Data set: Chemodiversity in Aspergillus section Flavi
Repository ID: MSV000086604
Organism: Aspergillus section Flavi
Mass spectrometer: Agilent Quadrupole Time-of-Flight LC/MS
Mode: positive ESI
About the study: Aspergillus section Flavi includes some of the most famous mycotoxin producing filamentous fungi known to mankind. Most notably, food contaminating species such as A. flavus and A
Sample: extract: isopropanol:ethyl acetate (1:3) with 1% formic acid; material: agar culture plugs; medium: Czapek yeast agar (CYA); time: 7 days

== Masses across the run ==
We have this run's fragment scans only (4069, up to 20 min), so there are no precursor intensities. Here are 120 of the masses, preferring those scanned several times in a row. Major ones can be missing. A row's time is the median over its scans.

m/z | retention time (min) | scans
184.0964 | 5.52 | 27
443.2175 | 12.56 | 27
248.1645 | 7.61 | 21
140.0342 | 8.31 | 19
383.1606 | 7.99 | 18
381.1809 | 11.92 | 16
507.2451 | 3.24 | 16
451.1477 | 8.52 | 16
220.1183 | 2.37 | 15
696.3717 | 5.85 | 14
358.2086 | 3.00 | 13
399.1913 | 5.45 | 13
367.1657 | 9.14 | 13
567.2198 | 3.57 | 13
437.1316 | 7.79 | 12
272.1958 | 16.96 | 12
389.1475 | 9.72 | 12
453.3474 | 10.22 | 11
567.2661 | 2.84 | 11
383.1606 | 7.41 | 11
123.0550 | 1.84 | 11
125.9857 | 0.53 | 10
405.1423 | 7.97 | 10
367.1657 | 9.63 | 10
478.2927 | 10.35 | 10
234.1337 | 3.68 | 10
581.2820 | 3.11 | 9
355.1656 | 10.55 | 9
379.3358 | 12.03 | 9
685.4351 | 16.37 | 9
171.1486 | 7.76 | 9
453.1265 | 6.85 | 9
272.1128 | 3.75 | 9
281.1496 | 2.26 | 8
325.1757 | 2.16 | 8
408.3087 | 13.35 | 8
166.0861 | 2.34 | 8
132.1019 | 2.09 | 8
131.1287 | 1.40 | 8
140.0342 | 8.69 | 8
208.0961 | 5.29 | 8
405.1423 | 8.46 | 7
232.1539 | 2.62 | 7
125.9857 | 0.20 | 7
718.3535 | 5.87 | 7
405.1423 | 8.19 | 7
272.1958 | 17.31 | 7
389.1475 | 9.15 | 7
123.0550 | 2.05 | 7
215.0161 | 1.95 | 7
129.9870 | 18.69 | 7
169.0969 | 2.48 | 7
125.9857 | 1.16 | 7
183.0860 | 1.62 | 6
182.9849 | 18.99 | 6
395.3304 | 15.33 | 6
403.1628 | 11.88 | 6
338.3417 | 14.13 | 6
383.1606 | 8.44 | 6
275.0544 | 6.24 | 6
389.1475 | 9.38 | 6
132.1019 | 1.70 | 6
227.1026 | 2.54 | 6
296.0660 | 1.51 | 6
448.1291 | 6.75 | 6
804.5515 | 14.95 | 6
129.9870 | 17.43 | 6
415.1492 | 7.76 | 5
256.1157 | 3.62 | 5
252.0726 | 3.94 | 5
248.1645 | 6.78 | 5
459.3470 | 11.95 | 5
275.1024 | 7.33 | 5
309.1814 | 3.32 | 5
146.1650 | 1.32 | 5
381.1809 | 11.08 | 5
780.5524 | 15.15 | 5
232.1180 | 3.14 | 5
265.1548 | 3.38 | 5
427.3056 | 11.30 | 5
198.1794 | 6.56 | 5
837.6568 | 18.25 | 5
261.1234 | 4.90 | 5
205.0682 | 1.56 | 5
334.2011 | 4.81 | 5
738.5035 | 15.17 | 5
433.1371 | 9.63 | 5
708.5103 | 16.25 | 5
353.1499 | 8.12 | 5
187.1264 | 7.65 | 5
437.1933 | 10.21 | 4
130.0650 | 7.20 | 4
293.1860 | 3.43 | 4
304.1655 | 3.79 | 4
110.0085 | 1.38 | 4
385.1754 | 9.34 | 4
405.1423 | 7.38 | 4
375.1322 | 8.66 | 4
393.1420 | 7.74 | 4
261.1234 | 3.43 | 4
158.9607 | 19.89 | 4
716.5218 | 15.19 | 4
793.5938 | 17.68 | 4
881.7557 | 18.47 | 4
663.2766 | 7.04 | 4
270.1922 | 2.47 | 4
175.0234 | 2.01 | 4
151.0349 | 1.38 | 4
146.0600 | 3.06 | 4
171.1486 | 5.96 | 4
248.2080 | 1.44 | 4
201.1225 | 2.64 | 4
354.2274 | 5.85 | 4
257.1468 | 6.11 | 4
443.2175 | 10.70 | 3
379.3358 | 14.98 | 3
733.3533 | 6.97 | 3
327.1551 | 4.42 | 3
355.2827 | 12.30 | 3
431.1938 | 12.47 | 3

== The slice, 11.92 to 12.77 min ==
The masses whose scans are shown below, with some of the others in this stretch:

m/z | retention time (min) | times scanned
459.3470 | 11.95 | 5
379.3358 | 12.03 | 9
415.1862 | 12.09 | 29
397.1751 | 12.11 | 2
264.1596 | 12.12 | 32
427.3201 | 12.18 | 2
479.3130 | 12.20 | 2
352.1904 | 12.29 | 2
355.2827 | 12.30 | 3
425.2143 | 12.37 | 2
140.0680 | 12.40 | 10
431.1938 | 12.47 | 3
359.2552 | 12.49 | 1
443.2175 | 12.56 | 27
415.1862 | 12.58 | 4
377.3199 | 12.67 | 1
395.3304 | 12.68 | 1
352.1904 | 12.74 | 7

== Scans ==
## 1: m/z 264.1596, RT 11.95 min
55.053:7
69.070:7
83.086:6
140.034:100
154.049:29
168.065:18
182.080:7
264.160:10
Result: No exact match. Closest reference: 2-hydroxy-6,6a,8,10-tetramethyl-6,7,8,9,10,10a-hexahydroisochromeno[4,3-c]pyridin-1-one, CC1CC(C)C2c3c(ccn(O)c3=O)OC(C)C2(C)C1 ([M+H]+ 278.1751), shifted by -14.0157 (-CH2). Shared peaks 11, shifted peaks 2. Ion C15H22NO3+, neutral C15H21NO3. Likely change: one CH2 fewer (demethylated form or lower homolog). The formula is firmer than the structure.
Peaks: 140.034 C6H6NO3+; 154.049 C7H8NO3+; 168.065 C8H10NO3+; 182.080 C9H12NO3+; 264.160 C15H22NO3+ (precursor)

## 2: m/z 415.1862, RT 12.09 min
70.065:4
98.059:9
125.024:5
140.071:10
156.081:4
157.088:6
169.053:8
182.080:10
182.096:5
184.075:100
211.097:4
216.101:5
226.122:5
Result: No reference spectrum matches. Tentative formulas, best first: C22H27N2O6+, score 0.77. The first would be C22H26N2O6 as [M+H]+. If C22H27N2O6+: assigned product ions: 226.122 C15H16NO+, 216.101 C13H14NO2+, 211.097 C11H15O4+, 184.075 C12H10NO+, 182.096 C13H12N+, 182.080 C9H12NO3+, 156.081 C11H10N+, 140.071 C7H10NO2+, 125.024 C6H5O3+, 98.059 C5H8NO+, 70.065 C4H8N+.

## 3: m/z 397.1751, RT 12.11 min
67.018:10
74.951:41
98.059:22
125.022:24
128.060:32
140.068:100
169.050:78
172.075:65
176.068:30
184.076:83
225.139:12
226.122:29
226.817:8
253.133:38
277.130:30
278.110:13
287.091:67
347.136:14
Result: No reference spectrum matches. No formula scored well. By mass alone: 169.050 C9H5N4+, 67.018 C4H3O+.

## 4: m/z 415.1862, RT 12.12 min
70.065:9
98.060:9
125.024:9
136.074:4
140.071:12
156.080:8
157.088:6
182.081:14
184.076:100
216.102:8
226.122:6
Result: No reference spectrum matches. No formula scored well. By mass alone: 156.080 C11H10N+, 140.071 C7H10NO2+, 98.060 C5H8NO+, 70.065 C4H8N+.

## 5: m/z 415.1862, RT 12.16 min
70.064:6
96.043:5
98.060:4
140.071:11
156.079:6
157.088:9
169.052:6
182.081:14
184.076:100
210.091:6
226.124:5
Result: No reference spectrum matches. No formula scored well. By mass alone: 140.071 C7H10NO2+, 70.064 C4H8N+.

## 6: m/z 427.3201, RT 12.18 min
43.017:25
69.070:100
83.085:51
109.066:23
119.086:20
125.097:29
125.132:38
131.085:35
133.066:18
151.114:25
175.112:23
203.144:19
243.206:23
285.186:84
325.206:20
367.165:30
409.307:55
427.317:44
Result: Composition C28H43O3+; not identified further.

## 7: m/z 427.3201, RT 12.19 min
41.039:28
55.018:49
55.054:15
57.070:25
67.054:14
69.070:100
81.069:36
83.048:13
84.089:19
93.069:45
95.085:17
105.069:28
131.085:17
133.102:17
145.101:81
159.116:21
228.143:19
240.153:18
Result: C28H43O3+; most likely C28H42O3 as [M+H]+. No structure assigned.
Peaks: 41.039 C3H5+; 55.018 C3H3O+; 55.054 C4H7+; 57.070 C4H9+; 67.054 C5H7+; 69.070 C5H9+; 81.069 C6H9+; 83.048 C5H7O+; 93.069 C7H9+; 95.085 C7H11+; 105.069 C8H9+; 131.085 C10H11+; 145.101 C11H13+; 159.116 C12H15+

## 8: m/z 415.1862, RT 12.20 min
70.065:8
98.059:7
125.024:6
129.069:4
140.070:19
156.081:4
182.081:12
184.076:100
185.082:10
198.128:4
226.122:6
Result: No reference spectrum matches. No formula scored well. By mass alone: 140.070 C7H10NO2+, 125.024 C6H5O3+, 70.065 C4H8N+.

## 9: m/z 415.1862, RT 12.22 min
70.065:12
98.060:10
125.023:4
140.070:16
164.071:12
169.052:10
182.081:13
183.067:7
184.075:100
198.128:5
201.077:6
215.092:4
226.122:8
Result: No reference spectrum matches. Tentative formulas, best first: C22H27N2O6+, score 0.77. The first would be C22H26N2O6 as [M+H]+. If C22H27N2O6+: fragments: 226.122 C15H16NO+, 198.128 C14H16N+, 184.075 C12H10NO+, 182.081 C9H12NO3+, 164.071 C9H10NO2+, 140.070 C7H10NO2+, 125.023 C6H5O3+, 98.060 C5H8NO+, 70.065 C4H8N+.

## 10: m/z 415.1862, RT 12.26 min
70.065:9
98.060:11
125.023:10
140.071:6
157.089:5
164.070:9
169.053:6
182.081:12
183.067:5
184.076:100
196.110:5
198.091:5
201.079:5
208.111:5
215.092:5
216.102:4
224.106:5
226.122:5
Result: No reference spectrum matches. No formula scored well. By mass alone: 140.071 C7H10NO2+, 125.023 C6H5O3+, 98.060 C5H8NO+, 70.065 C4H8N+.

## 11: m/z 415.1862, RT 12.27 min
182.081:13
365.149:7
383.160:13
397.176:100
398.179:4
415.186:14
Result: C22H27N2O6+; most likely C22H26N2O6 as [M+H]+. No structure assigned.

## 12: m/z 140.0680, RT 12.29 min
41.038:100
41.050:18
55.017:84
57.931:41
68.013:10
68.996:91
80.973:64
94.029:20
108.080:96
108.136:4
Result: Best ion formula, uncertain: C5H11NNaO2+. This scan alone may not settle the call.

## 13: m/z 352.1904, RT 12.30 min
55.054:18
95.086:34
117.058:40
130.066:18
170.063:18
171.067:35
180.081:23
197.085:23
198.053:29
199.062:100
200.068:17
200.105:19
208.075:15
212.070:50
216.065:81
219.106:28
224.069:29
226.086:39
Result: Best ion formula, uncertain: C22H26NO3+.
Peaks: 55.054 C4H7+; 95.086 C7H11+; 117.058 C8H7N+•; 171.067 C11H9NO+•; 180.081 C13H10N+; 198.053 C12H8NO2+; 199.062 C12H9NO2+•; 208.075 C14H10NO+; 212.070 C13H10NO2+; 216.065 C12H10NO3+; 224.069 C14H10NO2+; 226.086 C14H12NO2+

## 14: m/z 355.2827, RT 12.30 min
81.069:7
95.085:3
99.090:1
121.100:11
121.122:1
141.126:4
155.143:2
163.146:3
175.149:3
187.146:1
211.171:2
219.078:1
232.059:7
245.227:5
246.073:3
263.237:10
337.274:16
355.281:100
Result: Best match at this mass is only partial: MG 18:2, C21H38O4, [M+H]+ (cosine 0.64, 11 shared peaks). Tentative formulas, best first: C21H39O4+, score 0.87. The first would be C21H38O4 as [M+H]+. If C21H39O4+: fragments: 337.274 C21H37O3+, 263.237 C18H31O+, 155.143 C10H19O+, 141.126 C9H17O+, 121.100 C9H13+, 95.085 C7H11+, 81.069 C6H9+.

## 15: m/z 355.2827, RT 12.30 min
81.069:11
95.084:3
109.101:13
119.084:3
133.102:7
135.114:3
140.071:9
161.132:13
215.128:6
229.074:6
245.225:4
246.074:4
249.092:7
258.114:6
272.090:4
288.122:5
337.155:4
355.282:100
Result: Composition C21H39O4+; not identified further. This scan alone may not settle the call.

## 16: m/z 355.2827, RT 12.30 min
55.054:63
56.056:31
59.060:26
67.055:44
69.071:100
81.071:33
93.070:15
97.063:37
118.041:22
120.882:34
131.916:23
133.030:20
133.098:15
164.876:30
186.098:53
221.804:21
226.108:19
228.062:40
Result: Composition C21H39O4+; not identified further. This scan alone may not settle the call. Much of the strong signal is not assigned to this ion.

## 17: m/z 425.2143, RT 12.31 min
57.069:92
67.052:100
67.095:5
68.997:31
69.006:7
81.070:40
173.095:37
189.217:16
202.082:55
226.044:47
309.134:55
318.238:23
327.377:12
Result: Best ion formula, uncertain: C20H34NaO8+.
Peaks: 57.069 C4H9+; 68.997 C3HO2+; 81.070 C6H9+; 173.095 C12H13O+

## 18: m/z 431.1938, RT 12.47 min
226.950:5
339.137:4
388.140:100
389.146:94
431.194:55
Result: Best ion formula, uncertain: C24H28N2NaO4+. Another ion of the same compound would help confirm this.

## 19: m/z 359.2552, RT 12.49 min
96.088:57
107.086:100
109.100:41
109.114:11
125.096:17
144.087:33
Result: Best ion formula, uncertain: C21H36NaO3+. This scan alone may not settle the call.

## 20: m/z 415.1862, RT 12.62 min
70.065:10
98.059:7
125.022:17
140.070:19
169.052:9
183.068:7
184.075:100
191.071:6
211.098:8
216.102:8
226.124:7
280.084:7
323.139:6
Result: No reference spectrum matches. No formula scored well. By mass alone: 140.070 C7H10NO2+, 70.065 C4H8N+.

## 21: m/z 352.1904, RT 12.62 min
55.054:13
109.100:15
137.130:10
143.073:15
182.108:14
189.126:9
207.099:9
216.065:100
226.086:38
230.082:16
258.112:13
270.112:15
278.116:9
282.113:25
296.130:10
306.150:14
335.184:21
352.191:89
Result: Composition C22H26NO3+; not identified further.
Peaks: 55.054 C4H7+; 109.100 C8H13+; 143.073 C10H9N+•; 182.108 C14H14+•; 189.126 C13H17O+; 216.065 C12H10NO3+; 226.086 C14H12NO2+; 258.112 C15H16NO3+; 270.112 C16H16NO3+; 278.116 C18H16NO2+; 352.191 C22H26NO3+ (precursor)

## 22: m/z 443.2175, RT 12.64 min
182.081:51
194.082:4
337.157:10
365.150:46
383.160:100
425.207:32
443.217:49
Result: Composition C24H31N2O6+; not identified further.
Peaks: 182.081 C9H12NO3+; 365.150 C21H21N2O4+; 383.160 C21H23N2O5+; 425.207 C24H29N2O5+; 443.217 C24H31N2O6+ (precursor)

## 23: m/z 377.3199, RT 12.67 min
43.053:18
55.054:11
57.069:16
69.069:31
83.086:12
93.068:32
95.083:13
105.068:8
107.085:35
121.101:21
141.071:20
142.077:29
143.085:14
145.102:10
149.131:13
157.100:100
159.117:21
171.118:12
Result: Best ion formula, uncertain: C28H41+.
Peaks: 55.054 C4H7+; 57.069 C4H9+; 69.069 C5H9+; 83.086 C6H11+; 107.085 C8H11+; 121.101 C9H13+; 142.077 C11H10+•; 143.085 C11H11+; 145.102 C11H13+; 157.100 C12H13+; 159.117 C12H15+

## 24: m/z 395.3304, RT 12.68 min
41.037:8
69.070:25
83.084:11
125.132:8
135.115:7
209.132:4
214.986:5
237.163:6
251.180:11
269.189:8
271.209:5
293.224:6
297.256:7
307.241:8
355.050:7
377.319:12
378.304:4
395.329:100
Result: Composition C28H43O+; not identified further.
Peaks: 69.070 C5H9+; 125.132 C9H17+; 209.132 C16H17+; 237.163 C18H21+; 251.180 C19H23+; 269.189 C19H25O+; 293.224 C22H29+; 297.256 C22H33+; 307.241 C23H31+; 377.319 C28H41+; 395.329 C28H43O+ (precursor)
Chance of each structure: dehydroergosterol, CC(C)C(C)C=CC(C)C1CCC2C3=CC=C4CC(O)CCC4(C)C3=CCC21C as [M+H]+ 0.32; 5,6-Epoxyergosterol, CC(C)C(C)C=CC(C)C1CCC2C3=CC4OC45CC(O)CCC5(C)C3CCC21C as [M+H-H2O]+ 0.14; Ergosta-4,6,8,22E-tetraen-11beta-OL, CC(C)C(C)C=CC(C)C1CCC2C3=C(C(O)CC21C)C1(C)CCCC=C1C=C3 as [M+H]+ 0.07; CC(C)C(C)C=CC(C)C1CC=C2C3=C(CCC21C)C1(C)CCC(O)CC1=CC3 as [M+H]+ 0.03; other 0.44

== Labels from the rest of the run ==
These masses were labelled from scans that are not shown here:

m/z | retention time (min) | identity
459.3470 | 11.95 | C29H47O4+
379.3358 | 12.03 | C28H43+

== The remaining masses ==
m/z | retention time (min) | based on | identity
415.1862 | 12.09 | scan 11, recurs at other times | probably C22H26N2O6 [M+H]+ (perhaps background, or a peak's tail)
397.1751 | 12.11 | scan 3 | unknown
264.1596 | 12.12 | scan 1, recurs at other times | probably C15H21NO3 [M+H]+ (perhaps background, or a peak's tail)
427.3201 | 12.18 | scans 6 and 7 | probably C28H42O3 [M+H]+
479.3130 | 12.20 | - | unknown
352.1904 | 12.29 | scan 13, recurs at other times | tentatively C22H26NO3+ (perhaps background, or a peak's tail)
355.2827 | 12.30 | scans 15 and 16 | probably C21H39O4+
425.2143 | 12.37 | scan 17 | tentatively C20H34NaO8+
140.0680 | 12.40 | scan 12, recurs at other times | tentatively C5H11NNaO2+ (perhaps background, or a peak's tail)
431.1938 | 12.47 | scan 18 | tentatively C24H28N2NaO4+
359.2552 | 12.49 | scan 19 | tentatively C21H36NaO3+
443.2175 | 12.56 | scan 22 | C24H31N2O6+
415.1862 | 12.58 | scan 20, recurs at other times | unknown (perhaps background, or a peak's tail)
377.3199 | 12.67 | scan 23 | tentatively C28H41+
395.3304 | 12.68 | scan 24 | C28H43O+
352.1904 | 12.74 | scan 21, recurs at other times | C22H26NO3+ (perhaps background, or a peak's tail)